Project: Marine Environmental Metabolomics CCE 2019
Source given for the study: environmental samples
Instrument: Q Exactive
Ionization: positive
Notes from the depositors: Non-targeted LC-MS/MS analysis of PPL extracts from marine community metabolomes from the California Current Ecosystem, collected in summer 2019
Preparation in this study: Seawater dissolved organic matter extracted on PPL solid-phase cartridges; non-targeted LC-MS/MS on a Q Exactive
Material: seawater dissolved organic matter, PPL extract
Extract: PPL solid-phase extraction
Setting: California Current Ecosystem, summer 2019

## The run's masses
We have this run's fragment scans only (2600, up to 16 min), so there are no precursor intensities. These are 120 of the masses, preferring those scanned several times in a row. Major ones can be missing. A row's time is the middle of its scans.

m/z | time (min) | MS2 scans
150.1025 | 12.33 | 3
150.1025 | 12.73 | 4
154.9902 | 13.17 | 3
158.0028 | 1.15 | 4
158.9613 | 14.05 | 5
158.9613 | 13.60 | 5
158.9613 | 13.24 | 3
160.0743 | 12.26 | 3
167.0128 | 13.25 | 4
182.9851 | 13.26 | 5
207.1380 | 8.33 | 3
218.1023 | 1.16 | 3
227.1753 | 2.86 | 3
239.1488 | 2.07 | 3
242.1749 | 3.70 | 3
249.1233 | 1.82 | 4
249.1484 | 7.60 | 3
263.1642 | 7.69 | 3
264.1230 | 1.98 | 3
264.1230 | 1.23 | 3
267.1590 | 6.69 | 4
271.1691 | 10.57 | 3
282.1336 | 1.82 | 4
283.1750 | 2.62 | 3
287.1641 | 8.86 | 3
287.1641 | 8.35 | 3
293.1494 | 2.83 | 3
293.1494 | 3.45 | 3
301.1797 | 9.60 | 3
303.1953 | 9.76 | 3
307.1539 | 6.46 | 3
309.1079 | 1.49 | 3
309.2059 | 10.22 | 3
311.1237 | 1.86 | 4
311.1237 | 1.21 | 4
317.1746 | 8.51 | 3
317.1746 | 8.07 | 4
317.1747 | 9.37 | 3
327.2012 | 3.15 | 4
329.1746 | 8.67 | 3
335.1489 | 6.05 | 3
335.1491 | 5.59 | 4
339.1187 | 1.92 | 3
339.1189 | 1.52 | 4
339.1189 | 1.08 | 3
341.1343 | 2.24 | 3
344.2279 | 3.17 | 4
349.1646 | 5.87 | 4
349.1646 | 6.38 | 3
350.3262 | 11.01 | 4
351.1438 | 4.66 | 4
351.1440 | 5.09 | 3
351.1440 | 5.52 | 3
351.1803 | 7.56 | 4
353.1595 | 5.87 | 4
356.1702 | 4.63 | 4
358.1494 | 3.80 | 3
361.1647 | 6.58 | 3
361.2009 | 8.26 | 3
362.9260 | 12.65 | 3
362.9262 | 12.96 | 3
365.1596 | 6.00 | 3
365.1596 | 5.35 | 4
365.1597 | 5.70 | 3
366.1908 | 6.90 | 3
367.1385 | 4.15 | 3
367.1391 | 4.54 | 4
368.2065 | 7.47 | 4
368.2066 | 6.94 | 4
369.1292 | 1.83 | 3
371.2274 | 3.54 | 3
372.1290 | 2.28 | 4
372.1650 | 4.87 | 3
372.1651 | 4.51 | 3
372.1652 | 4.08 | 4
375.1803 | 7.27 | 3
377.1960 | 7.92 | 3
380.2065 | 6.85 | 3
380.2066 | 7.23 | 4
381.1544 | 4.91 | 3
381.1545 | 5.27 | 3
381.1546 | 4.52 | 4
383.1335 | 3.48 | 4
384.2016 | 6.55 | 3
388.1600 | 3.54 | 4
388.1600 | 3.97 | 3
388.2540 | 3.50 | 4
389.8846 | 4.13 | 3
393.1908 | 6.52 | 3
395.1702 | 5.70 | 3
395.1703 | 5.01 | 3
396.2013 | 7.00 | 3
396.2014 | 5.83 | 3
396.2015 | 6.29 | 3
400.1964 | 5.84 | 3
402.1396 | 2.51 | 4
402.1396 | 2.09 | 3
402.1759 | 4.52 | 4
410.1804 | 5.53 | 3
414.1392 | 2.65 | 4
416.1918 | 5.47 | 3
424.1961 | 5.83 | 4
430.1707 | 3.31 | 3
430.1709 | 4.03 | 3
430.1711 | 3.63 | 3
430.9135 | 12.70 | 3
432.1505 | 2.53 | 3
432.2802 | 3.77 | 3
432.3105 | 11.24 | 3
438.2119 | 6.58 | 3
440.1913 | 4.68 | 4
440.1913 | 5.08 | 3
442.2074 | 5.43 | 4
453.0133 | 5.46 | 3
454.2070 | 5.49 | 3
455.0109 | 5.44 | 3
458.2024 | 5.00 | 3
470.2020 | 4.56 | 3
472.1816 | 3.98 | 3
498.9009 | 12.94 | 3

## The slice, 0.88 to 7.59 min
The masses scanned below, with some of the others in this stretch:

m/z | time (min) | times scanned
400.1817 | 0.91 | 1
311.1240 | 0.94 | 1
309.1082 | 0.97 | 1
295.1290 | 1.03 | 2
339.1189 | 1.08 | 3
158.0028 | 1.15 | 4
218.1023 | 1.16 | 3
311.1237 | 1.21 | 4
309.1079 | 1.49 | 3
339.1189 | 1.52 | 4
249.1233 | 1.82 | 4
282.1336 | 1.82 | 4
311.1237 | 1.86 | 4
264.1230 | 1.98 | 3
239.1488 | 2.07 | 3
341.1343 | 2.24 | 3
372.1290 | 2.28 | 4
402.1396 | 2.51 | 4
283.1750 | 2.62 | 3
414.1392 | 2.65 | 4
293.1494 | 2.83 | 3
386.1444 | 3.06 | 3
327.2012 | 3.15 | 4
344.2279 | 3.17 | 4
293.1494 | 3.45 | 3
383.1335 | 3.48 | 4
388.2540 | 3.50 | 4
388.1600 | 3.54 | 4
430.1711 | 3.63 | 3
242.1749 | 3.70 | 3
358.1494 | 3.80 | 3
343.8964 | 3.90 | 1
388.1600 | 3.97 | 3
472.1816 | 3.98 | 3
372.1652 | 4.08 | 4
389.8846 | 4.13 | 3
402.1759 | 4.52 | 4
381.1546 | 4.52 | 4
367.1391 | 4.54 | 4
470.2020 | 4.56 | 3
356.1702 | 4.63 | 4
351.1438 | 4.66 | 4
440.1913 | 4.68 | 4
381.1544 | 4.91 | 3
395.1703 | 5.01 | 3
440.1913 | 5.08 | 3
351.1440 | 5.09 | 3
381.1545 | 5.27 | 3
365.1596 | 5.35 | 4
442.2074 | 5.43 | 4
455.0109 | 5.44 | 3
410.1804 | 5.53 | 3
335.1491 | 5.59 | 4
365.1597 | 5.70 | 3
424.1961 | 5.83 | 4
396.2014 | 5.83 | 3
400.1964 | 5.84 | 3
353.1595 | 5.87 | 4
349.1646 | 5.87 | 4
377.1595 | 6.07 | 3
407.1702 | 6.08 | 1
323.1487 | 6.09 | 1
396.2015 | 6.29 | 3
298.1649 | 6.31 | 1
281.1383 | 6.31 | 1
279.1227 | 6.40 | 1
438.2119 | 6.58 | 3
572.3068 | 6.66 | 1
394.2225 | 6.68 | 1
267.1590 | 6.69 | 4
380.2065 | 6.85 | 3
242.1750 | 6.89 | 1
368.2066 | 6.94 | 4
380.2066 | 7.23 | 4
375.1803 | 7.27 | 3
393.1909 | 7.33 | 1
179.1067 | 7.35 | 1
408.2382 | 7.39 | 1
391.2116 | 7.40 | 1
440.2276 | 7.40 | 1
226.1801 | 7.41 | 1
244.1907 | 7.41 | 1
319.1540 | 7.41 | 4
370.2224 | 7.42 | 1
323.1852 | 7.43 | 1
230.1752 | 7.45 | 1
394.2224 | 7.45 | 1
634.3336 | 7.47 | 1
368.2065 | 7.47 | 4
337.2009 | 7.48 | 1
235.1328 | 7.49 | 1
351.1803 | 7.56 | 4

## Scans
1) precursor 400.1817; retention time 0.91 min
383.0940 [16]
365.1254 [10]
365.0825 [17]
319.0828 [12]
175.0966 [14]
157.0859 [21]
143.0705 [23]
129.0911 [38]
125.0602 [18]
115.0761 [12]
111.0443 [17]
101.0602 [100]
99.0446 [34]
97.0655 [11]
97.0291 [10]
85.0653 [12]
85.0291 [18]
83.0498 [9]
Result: Best ion formula, uncertain: C15H30NO11+. Another ion of the same compound would help confirm this.
Peaks:
- 175.0966 C8H15O4+
- 143.0705 C7H11O3+
- 129.0911 C7H13O2+
- 125.0602 C7H9O2+
- 115.0761 C6H11O2+
- 111.0443 C6H7O2+
- 101.0602 C5H9O2+
- 99.0446 C5H7O2+
- 97.0655 C6H9O+
- 97.0291 C5H5O2+
- 85.0653 C5H9O+
- 85.0291 C4H5O2+
- 83.0498 C5H7O+

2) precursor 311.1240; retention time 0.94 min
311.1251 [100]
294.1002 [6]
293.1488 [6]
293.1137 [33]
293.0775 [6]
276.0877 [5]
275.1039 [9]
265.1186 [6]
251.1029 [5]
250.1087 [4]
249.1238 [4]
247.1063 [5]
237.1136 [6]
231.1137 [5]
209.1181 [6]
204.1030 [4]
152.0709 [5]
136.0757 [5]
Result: C14H19N2O6+; most likely C14H18N2O6 as [M+H]+. No structure assigned. This scan alone may not settle the call.
Peaks:
- 311.1251 C14H19N2O6+ (precursor)
- 293.1137 C14H17N2O5+ (loss of H2O)
- 276.0877 C14H14NO5+ (loss of H2O + NH3)
- 275.1039 C14H15N2O4+ (loss of 2 H2O)
- 265.1186 C13H17N2O4+ (loss of CH2O2)
- 251.1029 C12H15N2O4+ (loss of C2H4O2)
- 250.1087 C13H16NO4+ (loss of CH3NO2)
- 249.1238 C13H17N2O3+ (loss of CH2O3)
- 237.1136 C13H17O4+ (loss of CH2N2O2)
- 231.1137 C13H15N2O2+ (loss of CH4O4)
- 209.1181 C12H17O3+ (loss of C2H2N2O3)
- 204.1030 C12H14NO2+ (loss of C2H5NO4)
- 152.0709 C8H10NO2+ (loss of C6H9NO4)
- 136.0757 C8H10NO+ (loss of C6H9NO5)

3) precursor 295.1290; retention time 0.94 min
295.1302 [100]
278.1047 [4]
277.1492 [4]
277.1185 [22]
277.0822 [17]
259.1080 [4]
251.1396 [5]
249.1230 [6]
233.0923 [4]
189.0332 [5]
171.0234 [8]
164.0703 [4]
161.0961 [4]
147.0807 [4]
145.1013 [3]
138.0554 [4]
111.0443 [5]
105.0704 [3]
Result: Composition C14H19N2O5+; not identified further. This scan alone may not settle the call.
Peaks:
- 295.1302 C14H19N2O5+ (precursor)
- 277.1185 C14H17N2O4+ (loss of H2O)
- 259.1080 C14H15N2O3+ (loss of 2 H2O)
- 251.1396 C13H19N2O3+ (loss of CO2)
- 233.0923 C12H13N2O3+ (loss of C2H6O2)
- 164.0703 C9H10NO2+ (loss of C5H9NO3)
- 147.0807 C10H11O+ (loss of C4H8N2O4)
- 138.0554 C7H8NO2+ (loss of C7H11NO3)
- 111.0443 C6H7O2+ (loss of C8H12N2O3)
- 105.0704 C8H9+ (loss of C6H10N2O5)

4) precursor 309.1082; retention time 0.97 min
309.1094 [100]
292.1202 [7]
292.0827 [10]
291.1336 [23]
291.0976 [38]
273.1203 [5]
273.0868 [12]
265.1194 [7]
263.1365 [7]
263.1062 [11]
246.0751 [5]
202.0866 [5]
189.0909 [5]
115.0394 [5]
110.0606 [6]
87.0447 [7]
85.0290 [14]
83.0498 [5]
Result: C14H17N2O6+; most likely C14H16N2O6 as [M+H]+. No structure assigned.
Peaks:
- 309.1094 C14H17N2O6+ (precursor)
- 292.0827 C14H14NO6+ (loss of NH3)
- 291.0976 C14H15N2O5+ (loss of H2O)
- 265.1194 C13H17N2O4+ (loss of CO2)
- 202.0866 C12H12NO2+ (loss of C2H5NO4)
- 189.0909 C12H13O2+ (loss of C2H4N2O4)
- 115.0394 C5H7O3+ (loss of C9H10N2O3)
- 110.0606 C6H8NO+ (loss of C8H9NO5)
- 87.0447 C4H7O2+
- 85.0290 C4H5O2+
- 83.0498 C5H7O+
Possible structures for C14H16N2O6 [M+H]+ (probability):
- Indicaxanthin, O=C([O-])C1=CC(=CC=[N+]2CCCC2C(=O)O)CC(C(=O)O)N1 0.28
- none of these 0.72

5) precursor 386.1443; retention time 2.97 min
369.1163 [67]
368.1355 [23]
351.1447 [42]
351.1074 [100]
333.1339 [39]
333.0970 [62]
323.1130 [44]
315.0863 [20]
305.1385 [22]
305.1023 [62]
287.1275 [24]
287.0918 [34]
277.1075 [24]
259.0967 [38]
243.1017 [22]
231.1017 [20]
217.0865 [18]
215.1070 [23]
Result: Composition C17H24NO9+; not identified further.
Peaks:
- 368.1355 C17H22NO8+ (loss of H2O)
- 333.0970 C17H17O7+ (loss of 2 H2O + NH3)
- 323.1130 C16H19O7+ (loss of CH5NO2)
- 315.0863 C17H15O6+
- 305.1023 C16H17O6+
- 287.0918 C16H15O5+
- 277.1075 C15H17O5+ (loss of C2H7NO4)
- 259.0967 C15H15O4+
- 243.1017 C15H15O3+
- 231.1017 C14H15O3+ (loss of C3H9NO6)
- 217.0865 C13H13O3+ (loss of C4H11NO6)
- 215.1070 C14H15O2+ (loss of C3H9NO7)

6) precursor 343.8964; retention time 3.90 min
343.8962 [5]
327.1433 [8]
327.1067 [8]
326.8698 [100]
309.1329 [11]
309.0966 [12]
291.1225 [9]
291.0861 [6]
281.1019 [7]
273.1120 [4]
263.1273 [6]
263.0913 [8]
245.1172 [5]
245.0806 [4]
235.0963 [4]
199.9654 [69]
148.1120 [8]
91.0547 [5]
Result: Neutral losses: NH3 to 326.8698. Small ions: 91.0547 C7H7+.

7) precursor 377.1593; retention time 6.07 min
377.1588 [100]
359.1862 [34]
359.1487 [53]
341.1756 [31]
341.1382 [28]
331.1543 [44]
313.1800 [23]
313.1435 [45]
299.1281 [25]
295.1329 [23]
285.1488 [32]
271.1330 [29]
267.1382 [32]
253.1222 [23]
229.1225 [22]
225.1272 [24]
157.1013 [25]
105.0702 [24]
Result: Composition C20H25O7+; not identified further.
Peaks:
- 377.1588 C20H25O7+ (precursor)
- 331.1543 C19H23O5+ (loss of CH2O2)
- 313.1435 C19H21O4+ (loss of CH2O2 + H2O)
- 299.1281 C18H19O4+ (loss of C2H6O3)
- 295.1329 C19H19O3+
- 285.1488 C18H21O3+ (loss of C2H4O4)
- 271.1330 C17H19O3+ (loss of C3H6O4)
- 267.1382 C18H19O2+ (loss of C2H6O5)
- 253.1222 C17H17O2+ (loss of C3H8O5)
- 229.1225 C15H17O2+ (loss of C5H8O5)
- 225.1272 C16H17O+ (loss of C4H8O6)
- 105.0702 C8H9+

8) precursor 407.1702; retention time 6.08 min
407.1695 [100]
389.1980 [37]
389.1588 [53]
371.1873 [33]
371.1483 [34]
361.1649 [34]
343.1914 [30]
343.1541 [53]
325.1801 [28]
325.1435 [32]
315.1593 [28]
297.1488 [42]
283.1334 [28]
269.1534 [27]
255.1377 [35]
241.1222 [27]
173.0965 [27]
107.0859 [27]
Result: C21H27O8+; most likely C21H26O8 as [M+H]+. No structure assigned. This scan alone may not settle the call.
Peaks:
- 407.1695 C21H27O8+ (precursor)
- 361.1649 C20H25O6+ (loss of CH2O2)
- 343.1541 C20H23O5+ (loss of CH2O2 + H2O)
- 325.1435 C20H21O4+
- 315.1593 C19H23O4+ (loss of C2H4O4)
- 297.1488 C19H21O3+ (loss of C2H6O5)
- 283.1334 C18H19O3+ (loss of C3H8O5)
- 241.1222 C16H17O2+ (loss of C5H10O6)
- 173.0965 C12H13O+
- 107.0859 C8H11+

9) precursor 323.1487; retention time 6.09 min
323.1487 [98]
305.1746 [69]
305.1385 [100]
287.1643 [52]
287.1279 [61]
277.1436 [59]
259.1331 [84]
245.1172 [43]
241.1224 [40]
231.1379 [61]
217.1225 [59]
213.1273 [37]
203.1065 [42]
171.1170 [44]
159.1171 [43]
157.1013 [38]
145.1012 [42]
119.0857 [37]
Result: C17H23O6+; most likely C17H22O6 as [M+H]+. No structure assigned.
Peaks:
- 323.1487 C17H23O6+ (precursor)
- 305.1385 C17H21O5+ (loss of H2O)
- 287.1279 C17H19O4+ (loss of 2 H2O)
- 277.1436 C16H21O4+ (loss of CH2O2)
- 259.1331 C16H19O3+ (loss of CH2O2 + H2O)
- 245.1172 C15H17O3+ (loss of C2H6O3)
- 241.1224 C16H17O2+
- 231.1379 C15H19O2+ (loss of C2H4O4)
- 217.1225 C14H17O2+ (loss of C3H6O4)
- 213.1273 C15H17O+ (loss of C2H6O5)
- 203.1065 C13H15O2+ (loss of C4H8O4)
- 171.1170 C13H15+ (loss of C4H8O6)
- 159.1171 C12H15+ (loss of C5H8O6)
- 119.0857 C9H11+
Possible structures for C17H22O6 [M+H]+ (probability):
- CC1CCC23C4C(=O)OC2(OC2OC(=O)C4C2(C)C3(C)C)C1O 0.08
- Cochliospicin A, CCC1(C)C(=O)C2=C(C(=O)C13CC(O)C(=O)O3)C(C)C(C)OC2 0.04
- none of these 0.88

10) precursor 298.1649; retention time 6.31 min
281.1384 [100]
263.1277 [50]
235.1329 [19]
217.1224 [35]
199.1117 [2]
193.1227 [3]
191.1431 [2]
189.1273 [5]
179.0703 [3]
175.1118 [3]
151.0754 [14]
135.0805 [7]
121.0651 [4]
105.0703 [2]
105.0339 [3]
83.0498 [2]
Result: C15H24NO5+; most likely C15H20O5 as [M+NH4]+. No structure assigned.
Peaks:
- 281.1384 C15H21O5+ (loss of NH3)
- 263.1277 C15H19O4+ (loss of H2O + NH3)
- 235.1329 C14H19O3+ (loss of CH5NO2)
- 217.1224 C14H17O2+
- 189.1273 C13H17O+ (loss of C2H7NO4)
- 151.0754 C9H11O2+ (loss of C6H13NO3)
- 135.0805 C9H11O+ (loss of C6H13NO4)

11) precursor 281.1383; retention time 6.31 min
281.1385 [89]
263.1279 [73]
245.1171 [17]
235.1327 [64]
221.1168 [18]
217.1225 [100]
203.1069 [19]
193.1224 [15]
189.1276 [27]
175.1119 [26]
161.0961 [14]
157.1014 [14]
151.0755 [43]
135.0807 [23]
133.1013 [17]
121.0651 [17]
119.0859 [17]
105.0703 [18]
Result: Appears at about the same time as scan 10, and together they fit one molecule, C15H20O5, as [M+NH4]+ there and [M+H]+ here. The ion is then C15H21O5+.
Peaks:
- 281.1385 C15H21O5+ (precursor)
- 263.1279 C15H19O4+ (loss of H2O)
- 245.1171 C15H17O3+ (loss of 2 H2O)
- 235.1327 C14H19O3+ (loss of CH2O2)
- 217.1225 C14H17O2+ (loss of CH2O2 + H2O)
- 203.1069 C13H15O2+ (loss of C2H6O3)
- 193.1224 C12H17O2+ (loss of C3H4O3)
- 189.1276 C13H17O+ (loss of C2H4O4)
- 175.1119 C12H15O+ (loss of C3H6O4)
- 151.0755 C9H11O2+ (loss of C6H10O3)
- 135.0807 C9H11O+ (loss of C6H10O4)
- 121.0651 C8H9O+ (loss of C7H12O4)
- 119.0859 C9H11+ (loss of C6H10O5)
- 105.0703 C8H9+ (loss of C7H12O5)

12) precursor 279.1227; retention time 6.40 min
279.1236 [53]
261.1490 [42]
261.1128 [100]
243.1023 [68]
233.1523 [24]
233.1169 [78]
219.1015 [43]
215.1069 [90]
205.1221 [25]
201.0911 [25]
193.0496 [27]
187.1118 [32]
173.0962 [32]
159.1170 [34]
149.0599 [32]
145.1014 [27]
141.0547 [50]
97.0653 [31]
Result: Composition C15H19O5+; not identified further.
Peaks:
- 279.1236 C15H19O5+ (precursor)
- 261.1128 C15H17O4+ (loss of H2O)
- 243.1023 C15H15O3+ (loss of 2 H2O)
- 219.1015 C13H15O3+ (loss of C2H4O2)
- 215.1069 C14H15O2+ (loss of CH2O2 + H2O)
- 205.1221 C13H17O2+ (loss of C2H2O3)
- 201.0911 C13H13O2+ (loss of C2H6O3)
- 193.0496 C10H9O4+ (loss of C5H10O)
- 187.1118 C13H15O+ (loss of C2H4O4)
- 173.0962 C12H13O+ (loss of C3H6O4)
- 159.1170 C12H15+ (loss of C3H4O5)
- 149.0599 C9H9O2+ (loss of C6H10O3)
- 141.0547 C7H9O3+ (loss of C8H10O2)
- 97.0653 C6H9O+ (loss of C9H10O4)

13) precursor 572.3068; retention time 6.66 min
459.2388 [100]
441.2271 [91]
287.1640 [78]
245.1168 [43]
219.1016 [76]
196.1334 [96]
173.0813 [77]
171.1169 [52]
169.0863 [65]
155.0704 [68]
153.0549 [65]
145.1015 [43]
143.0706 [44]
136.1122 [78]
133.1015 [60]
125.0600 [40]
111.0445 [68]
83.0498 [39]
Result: Composition C28H46NO11+; not identified further.
Peaks:
- 459.2388 C26H35O7+
- 219.1016 C13H15O3+
- 196.1334 C11H18NO2+
- 173.0813 C8H13O4+
- 171.1169 C13H15+
- 169.0863 C9H13O3+
- 155.0704 C8H11O3+
- 153.0549 C8H9O3+
- 143.0706 C7H11O3+
- 125.0600 C7H9O2+
- 111.0445 C6H7O2+
- 83.0498 C5H7O+

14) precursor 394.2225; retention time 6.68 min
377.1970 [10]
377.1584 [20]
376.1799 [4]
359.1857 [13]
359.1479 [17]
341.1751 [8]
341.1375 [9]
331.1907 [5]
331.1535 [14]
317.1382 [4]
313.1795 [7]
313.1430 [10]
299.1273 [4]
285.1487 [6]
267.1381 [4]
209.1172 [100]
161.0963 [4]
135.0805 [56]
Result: Bisphenol A bis(2,3-dihydroxypropyl) ether, CC(C)(c1ccc(OCC(O)CO)cc1)c1ccc(OCC(O)CO)cc1 or a close isomer (C21H28O6, [M+NH4]+). Class: Benzene and substituted derivatives.
Peaks:
- 377.1970 C21H29O6+ (loss of NH3)
- 359.1857 C21H27O5+ (loss of H2O + NH3)
- 341.1751 C21H25O4+ (loss of 2 H2O + NH3)
- 331.1907 C20H27O4+ (loss of CH5NO2)
- 285.1487 C18H21O3+
- 267.1381 C18H19O2+
- 209.1172 C12H17O3+ (loss of C9H15NO3)
- 135.0805 C9H11O+
Possible structures for C21H28O6 [M+NH4]+ (probability):
- Bisphenol A bis(2,3-dihydroxypropyl) ether, CC(C)(c1ccc(OCC(O)CO)cc1)c1ccc(OCC(O)CO)cc1 0.45
- none of these 0.55

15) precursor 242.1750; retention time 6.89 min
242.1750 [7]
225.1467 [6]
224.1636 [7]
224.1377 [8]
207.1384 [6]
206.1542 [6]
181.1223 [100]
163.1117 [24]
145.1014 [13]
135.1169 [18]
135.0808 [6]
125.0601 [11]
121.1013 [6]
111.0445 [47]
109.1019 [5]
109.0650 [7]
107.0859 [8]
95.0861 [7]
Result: Composition C13H24NO3+; not identified further.
Peaks:
- 242.1750 C13H24NO3+ (precursor)
- 207.1384 C13H19O2+ (loss of H2O + NH3)
- 206.1542 C13H20NO+ (loss of 2 H2O)
- 181.1223 C11H17O2+ (loss of C2H7NO)
- 163.1117 C11H15O+
- 135.1169 C10H15+ (loss of C3H9NO3)
- 125.0601 C7H9O2+ (loss of C6H15NO)
- 111.0445 C6H7O2+ (loss of C7H17NO)
- 109.1019 C8H13+ (loss of C5H11NO3)
- 109.0650 C7H9O+ (loss of C6H15NO2)
- 107.0859 C8H11+ (loss of C5H13NO3)
- 95.0861 C7H11+ (loss of C6H13NO3)

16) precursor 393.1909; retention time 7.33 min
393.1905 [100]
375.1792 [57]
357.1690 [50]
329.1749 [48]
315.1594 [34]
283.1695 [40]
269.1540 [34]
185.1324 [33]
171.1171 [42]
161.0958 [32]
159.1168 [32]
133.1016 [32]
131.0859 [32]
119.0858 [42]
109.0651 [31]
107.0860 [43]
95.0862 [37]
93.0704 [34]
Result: C21H29O7+; most likely C21H28O7 as [M+H]+. No structure assigned.
Peaks:
- 393.1905 C21H29O7+ (precursor)
- 329.1749 C20H25O4+ (loss of CH2O2 + H2O)
- 315.1594 C19H23O4+ (loss of C2H6O3)
- 283.1695 C19H23O2+ (loss of C2H6O5)
- 269.1540 C18H21O2+ (loss of C3H8O5)
- 185.1324 C14H17+
- 171.1171 C13H15+
- 159.1168 C12H15+
- 131.0859 C10H11+
- 119.0858 C9H11+
- 109.0651 C7H9O+
- 107.0860 C8H11+
- 95.0862 C7H11+
- 93.0704 C7H9+

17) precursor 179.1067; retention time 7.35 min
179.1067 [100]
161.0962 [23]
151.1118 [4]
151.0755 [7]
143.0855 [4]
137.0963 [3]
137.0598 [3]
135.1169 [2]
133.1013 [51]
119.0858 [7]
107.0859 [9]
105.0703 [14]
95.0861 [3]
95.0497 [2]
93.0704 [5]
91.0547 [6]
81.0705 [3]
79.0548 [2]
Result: C11H15O2+; most likely C11H14O2 as [M+H]+. No structure assigned.
Peaks:
- 179.1067 C11H15O2+ (precursor)
- 151.1118 C10H15O+ (loss of CO)
- 151.0755 C9H11O2+ (loss of C2H4)
- 143.0855 C11H11+ (loss of 2 H2O)
- 137.0963 C9H13O+ (loss of C2H2O)
- 137.0598 C8H9O2+ (loss of C3H6)
- 119.0858 C9H11+ (loss of C2H4O2)
- 107.0859 C8H11+ (loss of C3H4O2)
- 105.0703 C8H9+ (loss of C3H6O2)
- 95.0861 C7H11+ (loss of C4H4O2)
- 93.0704 C7H9+ (loss of C4H6O2)
- 91.0547 C7H7+ (loss of C4H8O2)
- 81.0705 C6H9+ (loss of C5H6O2)
Possible structures (probability):
- Loliolide, CC1(C)CC(O)CC2(C)OC(=O)C=C12 as [M+H-H2O]+ 0.19
- 4a,7-dimethyl-6,8a-dihydro-5H-chromen-2-one, CC1=CC2OC(=O)C=CC2(C)CC1 as [M+H]+ 0.04
- none of these 0.77

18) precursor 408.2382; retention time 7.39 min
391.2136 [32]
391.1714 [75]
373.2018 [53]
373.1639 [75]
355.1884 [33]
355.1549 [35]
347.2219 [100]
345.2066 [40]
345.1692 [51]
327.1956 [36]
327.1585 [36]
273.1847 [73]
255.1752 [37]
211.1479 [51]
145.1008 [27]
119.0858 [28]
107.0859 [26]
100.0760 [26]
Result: Composition C22H34NO6+; not identified further.
Peaks:
- 391.2136 C22H31O6+ (loss of NH3)
- 373.2018 C22H29O5+ (loss of H2O + NH3)
- 347.2219 C21H31O4+ (loss of CH3NO2)
- 345.2066 C21H29O4+ (loss of CH5NO2)
- 327.1956 C21H27O3+
- 255.1752 C18H23O+ (loss of C4H11NO5)
- 211.1479 C16H19+ (loss of C6H15NO6)
- 119.0858 C9H11+
- 107.0859 C8H11+

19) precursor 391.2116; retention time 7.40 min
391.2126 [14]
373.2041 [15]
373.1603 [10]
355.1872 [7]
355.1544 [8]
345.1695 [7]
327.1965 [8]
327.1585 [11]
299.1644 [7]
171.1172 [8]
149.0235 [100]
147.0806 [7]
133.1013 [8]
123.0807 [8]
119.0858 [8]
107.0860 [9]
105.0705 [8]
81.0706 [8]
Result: C22H31O6+; most likely C22H30O6 as [M+H]+. No structure assigned.
Peaks:
- 391.2126 C22H31O6+ (precursor)
- 327.1965 C21H27O3+ (loss of CH2O2 + H2O)
- 299.1644 C19H23O3+ (loss of C3H8O3)
- 171.1172 C13H15+
- 149.0235 C8H5O3+
- 147.0806 C10H11O+
- 123.0807 C8H11O+
- 119.0858 C9H11+
- 107.0860 C8H11+
- 105.0705 C8H9+
- 81.0706 C6H9+
Possible structures for C22H30O6 [M+H]+ (probability):
- CCOC1OC(=O)C23CCC(C)C(C)(CCC4=CC(=O)OC4)C2CCC2OC213 0.04
- CC12CCC(=O)C=C1CCC1C2C(O)CC2(C)C1CCC2(OC=O)C(=O)CO 0.04
- C=C1C(=O)C23CC1CCC2C12C(O)OC(OCC)C1C(C)(C)CCC2OC3=O 0.03
- none of these 0.89

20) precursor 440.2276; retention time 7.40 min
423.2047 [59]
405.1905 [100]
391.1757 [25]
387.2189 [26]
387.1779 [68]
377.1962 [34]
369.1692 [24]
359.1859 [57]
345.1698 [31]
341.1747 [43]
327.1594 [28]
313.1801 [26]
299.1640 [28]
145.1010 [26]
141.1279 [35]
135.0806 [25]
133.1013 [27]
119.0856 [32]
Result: C22H34NO8+; most likely C22H30O8 as [M+NH4]+. No structure assigned.
Peaks:
- 391.1757 C21H27O7+
- 377.1962 C21H29O6+ (loss of CH5NO2)
- 359.1859 C21H27O5+
- 345.1698 C20H25O5+
- 341.1747 C21H25O4+
- 327.1594 C20H23O4+
- 313.1801 C20H25O3+
- 141.1279 C9H17O+
- 135.0806 C9H11O+
- 119.0856 C9H11+

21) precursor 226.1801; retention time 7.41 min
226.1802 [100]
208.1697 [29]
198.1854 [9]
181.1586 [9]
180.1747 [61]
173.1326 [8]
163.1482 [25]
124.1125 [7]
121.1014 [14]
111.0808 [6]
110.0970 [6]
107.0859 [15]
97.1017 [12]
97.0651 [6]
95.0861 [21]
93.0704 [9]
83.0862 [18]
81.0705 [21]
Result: Level 3: related to the [M+H-H2O]+ ion of Brassylic acid, O=C(O)CCCCCCCCCCCC(=O)O, with +HN -O (-0.9840 Da). Ion formula C13H24NO2+. Reads as O replaced by NH (such as acid to amide). The scaffold is a hypothesis.
Peaks:
- 226.1802 C13H24NO2+ (precursor)
- 208.1697 C13H22NO+ (loss of H2O)
- 181.1586 C12H21O+ (loss of CH3NO)
- 180.1747 C12H22N+ (loss of CH2O2)
- 173.1326 C13H17+ (loss of 2 H2O + NH3)
- 163.1482 C12H19+ (loss of CH5NO2)
- 124.1125 C8H14N+ (loss of C5H10O2)
- 111.0808 C7H11O+ (loss of C6H13NO)
- 110.0970 C7H12N+ (loss of C6H12O2)
- 107.0859 C8H11+ (loss of C5H13NO2)
- 97.1017 C7H13+ (loss of C6H11NO2)
- 97.0651 C6H9O+ (loss of C7H15NO)
- 95.0861 C7H11+ (loss of C6H13NO2)
- 93.0704 C7H9+ (loss of C6H15NO2)
- 83.0862 C6H11+ (loss of C7H13NO2)
- 81.0705 C6H9+ (loss of C7H15NO2)

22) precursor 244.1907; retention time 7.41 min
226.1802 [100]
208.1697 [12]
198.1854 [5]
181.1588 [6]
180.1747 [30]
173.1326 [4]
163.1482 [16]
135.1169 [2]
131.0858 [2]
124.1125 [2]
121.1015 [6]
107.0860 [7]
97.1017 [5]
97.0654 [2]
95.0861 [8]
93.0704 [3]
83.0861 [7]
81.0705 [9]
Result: C13H26NO3+; most likely C13H25NO3 as [M+H]+. No structure assigned. Class: Fatty Acyls.
Peaks:
- 226.1802 C13H24NO2+ (loss of H2O)
- 208.1697 C13H22NO+ (loss of 2 H2O)
- 198.1854 C12H24NO+ (loss of CH2O2)
- 181.1588 C12H21O+ (loss of CH5NO2)
- 180.1747 C12H22N+ (loss of CH2O2 + H2O)
- 173.1326 C13H17+
- 163.1482 C12H19+
- 107.0860 C8H11+
- 97.1017 C7H13+ (loss of C6H13NO3)
- 95.0861 C7H11+ (loss of C6H15NO3)
- 83.0861 C6H11+ (loss of C7H15NO3)
- 81.0705 C6H9+ (loss of C7H17NO3)
Possible structures for C13H25NO3 [M+H]+ (probability):
- 13-amino-13-oxotridecanoic acid, NC(=O)CCCCCCCCCCCC(=O)O (in silico) 0.21
- none of these 0.79

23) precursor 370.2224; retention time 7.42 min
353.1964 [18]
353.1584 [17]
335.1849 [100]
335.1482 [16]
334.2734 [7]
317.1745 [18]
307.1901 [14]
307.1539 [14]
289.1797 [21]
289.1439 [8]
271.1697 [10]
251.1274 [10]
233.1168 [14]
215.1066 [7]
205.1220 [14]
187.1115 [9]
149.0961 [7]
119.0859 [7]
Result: C19H32NO6+; most likely C19H28O6 as [M+NH4]+. No structure assigned.

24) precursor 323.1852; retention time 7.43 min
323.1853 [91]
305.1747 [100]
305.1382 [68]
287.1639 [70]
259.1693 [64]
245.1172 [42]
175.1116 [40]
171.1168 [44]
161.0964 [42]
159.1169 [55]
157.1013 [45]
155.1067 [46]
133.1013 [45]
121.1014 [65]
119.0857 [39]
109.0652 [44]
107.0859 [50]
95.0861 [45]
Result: Composition C18H27O5+; not identified further.
Peaks:
- 323.1853 C18H27O5+ (precursor)
- 305.1747 C18H25O4+ (loss of H2O)
- 259.1693 C17H23O2+ (loss of CH2O2 + H2O)
- 245.1172 C15H17O3+
- 175.1116 C12H15O+ (loss of C6H12O4)
- 171.1168 C13H15+ (loss of C5H12O5)
- 159.1169 C12H15+ (loss of C6H12O5)
- 155.1067 C9H15O2+ (loss of C9H12O3)
- 119.0857 C9H11+
- 109.0652 C7H9O+
- 107.0859 C8H11+
- 95.0861 C7H11+

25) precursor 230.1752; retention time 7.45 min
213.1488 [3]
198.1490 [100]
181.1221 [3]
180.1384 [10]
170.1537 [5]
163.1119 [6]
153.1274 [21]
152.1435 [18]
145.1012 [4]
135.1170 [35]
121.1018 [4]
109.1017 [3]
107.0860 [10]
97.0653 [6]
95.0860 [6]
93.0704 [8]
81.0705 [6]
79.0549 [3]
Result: C12H24NO3+; most likely C12H23NO3 as [M+H]+. No structure assigned.
Peaks:
- 198.1490 C11H20NO2+ (loss of CH4O)
- 180.1384 C11H18NO+
- 170.1537 C10H20NO+ (loss of C2H4O2)
- 163.1119 C11H15O+
- 153.1274 C10H17O+ (loss of C2H7NO2)
- 152.1435 C10H18N+ (loss of C2H6O3)
- 135.1170 C10H15+
- 107.0860 C8H11+
- 97.0653 C6H9O+ (loss of C6H15NO2)
- 95.0860 C7H11+ (loss of C5H13NO3)
- 93.0704 C7H9+
- 81.0705 C6H9+ (loss of C6H15NO3)

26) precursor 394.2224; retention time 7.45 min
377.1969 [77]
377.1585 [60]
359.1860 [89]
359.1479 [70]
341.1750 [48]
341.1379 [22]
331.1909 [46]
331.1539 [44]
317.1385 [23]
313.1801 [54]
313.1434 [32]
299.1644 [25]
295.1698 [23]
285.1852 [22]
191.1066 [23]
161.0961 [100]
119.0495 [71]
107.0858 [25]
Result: C21H32NO6+; most likely C21H28O6 as [M+NH4]+. No structure assigned.
Peaks:
- 377.1969 C21H29O6+ (loss of NH3)
- 359.1860 C21H27O5+ (loss of H2O + NH3)
- 341.1750 C21H25O4+ (loss of 2 H2O + NH3)
- 331.1909 C20H27O4+ (loss of CH5NO2)
- 317.1385 C18H21O5+
- 313.1801 C20H25O3+
- 313.1434 C19H21O4+
- 299.1644 C19H23O3+
- 295.1698 C20H23O2+
- 285.1852 C19H25O2+ (loss of C2H7NO4)
- 191.1066 C12H15O2+
- 119.0495 C8H7O+
- 107.0858 C8H11+

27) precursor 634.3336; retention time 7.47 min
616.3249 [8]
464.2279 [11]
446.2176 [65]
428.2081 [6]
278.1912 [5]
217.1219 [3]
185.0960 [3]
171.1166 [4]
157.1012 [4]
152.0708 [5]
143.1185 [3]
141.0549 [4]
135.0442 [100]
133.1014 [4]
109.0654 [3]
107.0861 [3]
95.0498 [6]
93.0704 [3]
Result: Ranked ion formulas (unconfirmed): C32H48N3O10+, score 0.57. If right, neutral C32H47N3O10, [M+H]+. Under C32H48N3O10+: fragment formulas: 616.3249 C32H46N3O9+, 464.2279 C24H34NO8+, 446.2176 C24H32NO7+, 428.2081 C24H30NO6+, 278.1912 C20H24N+, 152.0708 C8H10NO2+, 135.0442 C8H7O2+, 95.0498 C6H7O+.

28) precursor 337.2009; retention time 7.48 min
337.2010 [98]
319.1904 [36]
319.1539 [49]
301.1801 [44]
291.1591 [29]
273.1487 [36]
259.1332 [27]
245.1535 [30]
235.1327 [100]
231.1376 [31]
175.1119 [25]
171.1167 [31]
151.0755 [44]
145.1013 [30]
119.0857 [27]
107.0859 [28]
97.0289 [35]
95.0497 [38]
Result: Composition C19H29O5+; not identified further.
Peaks:
- 337.2010 C19H29O5+ (precursor)
- 319.1904 C19H27O4+ (loss of H2O)
- 301.1801 C19H25O3+ (loss of 2 H2O)
- 291.1591 C17H23O4+ (loss of C2H6O)
- 273.1487 C17H21O3+
- 259.1332 C16H19O3+
- 245.1535 C16H21O2+ (loss of C3H8O3)
- 235.1327 C14H19O3+ (loss of C5H10O2)
- 175.1119 C12H15O+ (loss of C7H14O4)
- 171.1167 C13H15+ (loss of C6H14O5)
- 151.0755 C9H11O2+ (loss of C10H18O3)
- 119.0857 C9H11+
- 107.0859 C8H11+
- 97.0289 C5H5O2+
- 95.0497 C6H7O+

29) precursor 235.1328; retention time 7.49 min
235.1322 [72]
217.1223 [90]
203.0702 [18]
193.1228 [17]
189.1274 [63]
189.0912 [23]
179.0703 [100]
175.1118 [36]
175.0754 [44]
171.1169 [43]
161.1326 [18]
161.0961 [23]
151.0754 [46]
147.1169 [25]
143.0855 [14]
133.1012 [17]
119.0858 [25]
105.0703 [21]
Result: Composition C14H19O3+; not identified further.
Peaks:
- 235.1322 C14H19O3+ (precursor)
- 217.1223 C14H17O2+ (loss of H2O)
- 193.1228 C12H17O2+ (loss of C2H2O)
- 189.1274 C13H17O+ (loss of CH2O2)
- 189.0912 C12H13O2+ (loss of C2H6O)
- 179.0703 C10H11O3+ (loss of C4H8)
- 175.1118 C12H15O+ (loss of C2H4O2)
- 175.0754 C11H11O2+ (loss of C3H8O)
- 171.1169 C13H15+ (loss of CH2O2 + H2O)
- 161.1326 C12H17+ (loss of C2H2O3)
- 151.0754 C9H11O2+ (loss of C5H8O)
- 147.1169 C11H15+ (loss of C3H4O3)
- 143.0855 C11H11+ (loss of C3H8O3)
- 119.0858 C9H11+ (loss of C5H8O3)
- 105.0703 C8H9+ (loss of C6H10O3)

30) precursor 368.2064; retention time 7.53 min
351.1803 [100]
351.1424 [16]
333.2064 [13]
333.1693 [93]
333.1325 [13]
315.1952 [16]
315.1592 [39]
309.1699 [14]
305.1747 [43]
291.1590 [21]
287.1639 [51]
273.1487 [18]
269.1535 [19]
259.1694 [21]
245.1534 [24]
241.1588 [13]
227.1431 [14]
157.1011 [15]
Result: C19H30NO6+; most likely C19H26O6 as [M+NH4]+. No structure assigned.
Peaks:
- 351.1803 C19H27O6+ (loss of NH3)
- 315.1592 C19H23O4+ (loss of 2 H2O + NH3)
- 309.1699 C17H25O5+ (loss of C2H5NO)
- 305.1747 C18H25O4+ (loss of CH5NO2)
- 273.1487 C17H21O3+
- 269.1535 C18H21O2+
- 259.1694 C17H23O2+ (loss of C2H7NO4)
- 245.1534 C16H21O2+ (loss of C3H9NO4)
- 241.1588 C17H21O+
- 227.1431 C16H19O+

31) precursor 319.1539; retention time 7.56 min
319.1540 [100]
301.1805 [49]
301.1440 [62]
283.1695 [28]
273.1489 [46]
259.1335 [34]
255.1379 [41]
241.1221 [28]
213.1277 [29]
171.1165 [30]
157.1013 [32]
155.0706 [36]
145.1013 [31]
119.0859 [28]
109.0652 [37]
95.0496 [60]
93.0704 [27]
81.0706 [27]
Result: Composition C18H23O5+; not identified further.
Peaks:
- 319.1540 C18H23O5+ (precursor)
- 301.1440 C18H21O4+ (loss of H2O)
- 273.1489 C17H21O3+ (loss of CH2O2)
- 259.1335 C16H19O3+ (loss of C2H4O2)
- 255.1379 C17H19O2+ (loss of CH2O2 + H2O)
- 241.1221 C16H17O2+ (loss of C2H6O3)
- 213.1277 C15H17O+ (loss of C3H6O4)
- 171.1165 C13H15+ (loss of C5H8O5)
- 155.0706 C8H11O3+ (loss of C10H12O2)
- 119.0859 C9H11+
- 109.0652 C7H9O+
- 95.0496 C6H7O+
- 93.0704 C7H9+
- 81.0706 C6H9+

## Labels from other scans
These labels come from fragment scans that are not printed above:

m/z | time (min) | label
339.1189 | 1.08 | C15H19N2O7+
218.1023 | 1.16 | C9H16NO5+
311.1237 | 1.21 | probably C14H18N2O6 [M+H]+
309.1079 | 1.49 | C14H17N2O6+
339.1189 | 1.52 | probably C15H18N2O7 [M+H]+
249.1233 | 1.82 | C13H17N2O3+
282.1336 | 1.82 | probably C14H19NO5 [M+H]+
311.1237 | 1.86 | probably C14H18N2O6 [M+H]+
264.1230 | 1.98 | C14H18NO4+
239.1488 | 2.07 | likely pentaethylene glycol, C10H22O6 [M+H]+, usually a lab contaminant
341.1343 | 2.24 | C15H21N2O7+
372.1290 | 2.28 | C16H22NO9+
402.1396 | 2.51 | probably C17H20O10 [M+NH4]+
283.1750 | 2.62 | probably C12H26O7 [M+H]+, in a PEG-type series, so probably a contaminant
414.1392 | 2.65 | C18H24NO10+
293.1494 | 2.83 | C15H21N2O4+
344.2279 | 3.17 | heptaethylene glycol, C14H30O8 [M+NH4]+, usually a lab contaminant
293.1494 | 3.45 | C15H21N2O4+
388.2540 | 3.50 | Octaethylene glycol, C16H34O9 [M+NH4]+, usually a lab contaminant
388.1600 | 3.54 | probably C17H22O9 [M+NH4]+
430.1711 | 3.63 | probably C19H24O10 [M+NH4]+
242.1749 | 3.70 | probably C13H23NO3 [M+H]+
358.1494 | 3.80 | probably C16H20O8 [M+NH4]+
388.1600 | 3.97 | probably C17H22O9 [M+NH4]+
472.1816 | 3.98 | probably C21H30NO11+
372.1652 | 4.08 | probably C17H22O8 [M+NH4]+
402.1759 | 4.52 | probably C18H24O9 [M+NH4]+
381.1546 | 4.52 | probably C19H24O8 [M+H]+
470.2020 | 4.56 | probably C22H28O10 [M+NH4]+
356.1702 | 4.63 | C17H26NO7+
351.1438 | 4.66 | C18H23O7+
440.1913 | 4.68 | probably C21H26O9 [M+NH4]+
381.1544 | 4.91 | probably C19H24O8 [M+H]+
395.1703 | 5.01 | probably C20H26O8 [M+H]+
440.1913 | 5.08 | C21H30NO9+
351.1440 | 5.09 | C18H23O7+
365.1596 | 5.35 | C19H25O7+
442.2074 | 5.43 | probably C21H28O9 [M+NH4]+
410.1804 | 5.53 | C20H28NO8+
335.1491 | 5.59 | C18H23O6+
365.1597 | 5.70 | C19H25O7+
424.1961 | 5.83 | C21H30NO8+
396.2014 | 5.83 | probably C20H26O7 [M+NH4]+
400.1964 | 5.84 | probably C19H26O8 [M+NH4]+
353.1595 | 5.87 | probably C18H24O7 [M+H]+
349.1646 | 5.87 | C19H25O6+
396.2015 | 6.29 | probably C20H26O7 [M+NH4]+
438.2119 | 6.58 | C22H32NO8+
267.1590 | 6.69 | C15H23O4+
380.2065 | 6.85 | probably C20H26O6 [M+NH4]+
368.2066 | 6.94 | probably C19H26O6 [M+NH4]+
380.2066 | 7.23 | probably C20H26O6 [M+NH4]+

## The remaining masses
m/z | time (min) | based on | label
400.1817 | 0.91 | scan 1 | tentatively C15H30NO11+
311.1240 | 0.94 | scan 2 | probably C14H18N2O6 [M+H]+
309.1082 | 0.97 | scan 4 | probably C14H16N2O6 [M+H]+
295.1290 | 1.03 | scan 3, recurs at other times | probably C14H19N2O5+ (perhaps background, or a peak's tail)
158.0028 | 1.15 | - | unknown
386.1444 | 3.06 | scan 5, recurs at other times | C17H24NO9+ (perhaps background, or a peak's tail)
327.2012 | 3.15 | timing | probably [M+H]+ of the molecule that gives 344.2279 (heptaethylene glycol), usually a lab contaminant
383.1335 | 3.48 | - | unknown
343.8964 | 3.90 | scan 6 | unknown
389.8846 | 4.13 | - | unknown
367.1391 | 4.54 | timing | probably [M+H-H2O]+ of the molecule that gives 402.1759 (C18H24O9)
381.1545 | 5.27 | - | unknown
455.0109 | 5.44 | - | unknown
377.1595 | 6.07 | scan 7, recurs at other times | C20H25O7+ (perhaps background, or a peak's tail)
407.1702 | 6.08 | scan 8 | probably C21H26O8 [M+H]+
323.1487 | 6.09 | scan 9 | probably C17H22O6 [M+H]+
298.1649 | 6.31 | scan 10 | probably C15H20O5 [M+NH4]+
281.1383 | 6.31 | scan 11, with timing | probably [M+H]+ of the molecule that gives 298.1649 (C15H20O5)
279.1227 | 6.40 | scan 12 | C15H19O5+
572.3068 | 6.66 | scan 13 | C28H46NO11+
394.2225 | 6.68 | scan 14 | Bisphenol A bis(2,3-dihydroxypropyl) ether or an isomer, C21H28O6 [M+NH4]+, usually a lab contaminant
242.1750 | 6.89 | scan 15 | C13H24NO3+
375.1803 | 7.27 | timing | probably [M+H-H2O]+ of the molecule that gives 393.1909 (C21H28O7)
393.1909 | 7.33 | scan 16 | probably C21H28O7 [M+H]+
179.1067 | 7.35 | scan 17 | probably C11H14O2 [M+H]+
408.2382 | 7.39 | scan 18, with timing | probably [M+NH4]+ of the molecule that gives 391.2116 (C22H30O6)
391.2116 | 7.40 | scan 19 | probably C22H30O6 [M+H]+
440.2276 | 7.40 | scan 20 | probably C22H30O8 [M+NH4]+
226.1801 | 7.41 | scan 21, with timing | probably [M+H-H2O]+ of the molecule that gives 244.1907 (C13H25NO3)
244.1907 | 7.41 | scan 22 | probably C13H25NO3 [M+H]+
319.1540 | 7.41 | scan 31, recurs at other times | C18H23O5+ (perhaps background, or a peak's tail)
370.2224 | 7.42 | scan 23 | probably C19H28O6 [M+NH4]+
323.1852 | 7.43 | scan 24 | C18H27O5+
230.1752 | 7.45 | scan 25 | probably C12H23NO3 [M+H]+
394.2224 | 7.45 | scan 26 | probably C21H28O6 [M+NH4]+
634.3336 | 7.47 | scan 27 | unknown
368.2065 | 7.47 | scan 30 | probably C19H26O6 [M+NH4]+
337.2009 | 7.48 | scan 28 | C19H29O5+
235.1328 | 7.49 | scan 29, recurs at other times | C14H19O3+ (perhaps background, or a peak's tail)
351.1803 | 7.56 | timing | probably [M+H]+ of the molecule that gives 368.2065 (C19H26O6)

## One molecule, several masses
- At 3.17 min, 2 masses probably come from one molecule, heptaethylene glycol (C14H30O8), usually a lab contaminant: 344.2279 [M+NH4]+ and 327.2012 [M+H]+.
- At 4.52 min, 2 masses probably come from one molecule, C18H24O9: 402.1759 [M+NH4]+ and 367.1391 [M+H-H2O]+.
- At 6.31 min, 2 masses probably come from one molecule, C15H20O5: 298.1649 [M+NH4]+ and 281.1383 [M+H]+.
- At 7.33 min, 2 masses probably come from one molecule, C21H28O7: 393.1909 [M+H]+ and 375.1803 [M+H-H2O]+.
- At 7.40 min, 2 masses probably come from one molecule, C22H30O6: 391.2116 [M+H]+ and 408.2382 [M+NH4]+.
- At 7.41 min, 2 masses probably come from one molecule, C13H25NO3: 244.1907 [M+H]+ and 226.1801 [M+H-H2O]+.
- At 7.47 min, 2 masses probably come from one molecule, C19H26O6: 368.2065 [M+NH4]+ and 351.1803 [M+H]+.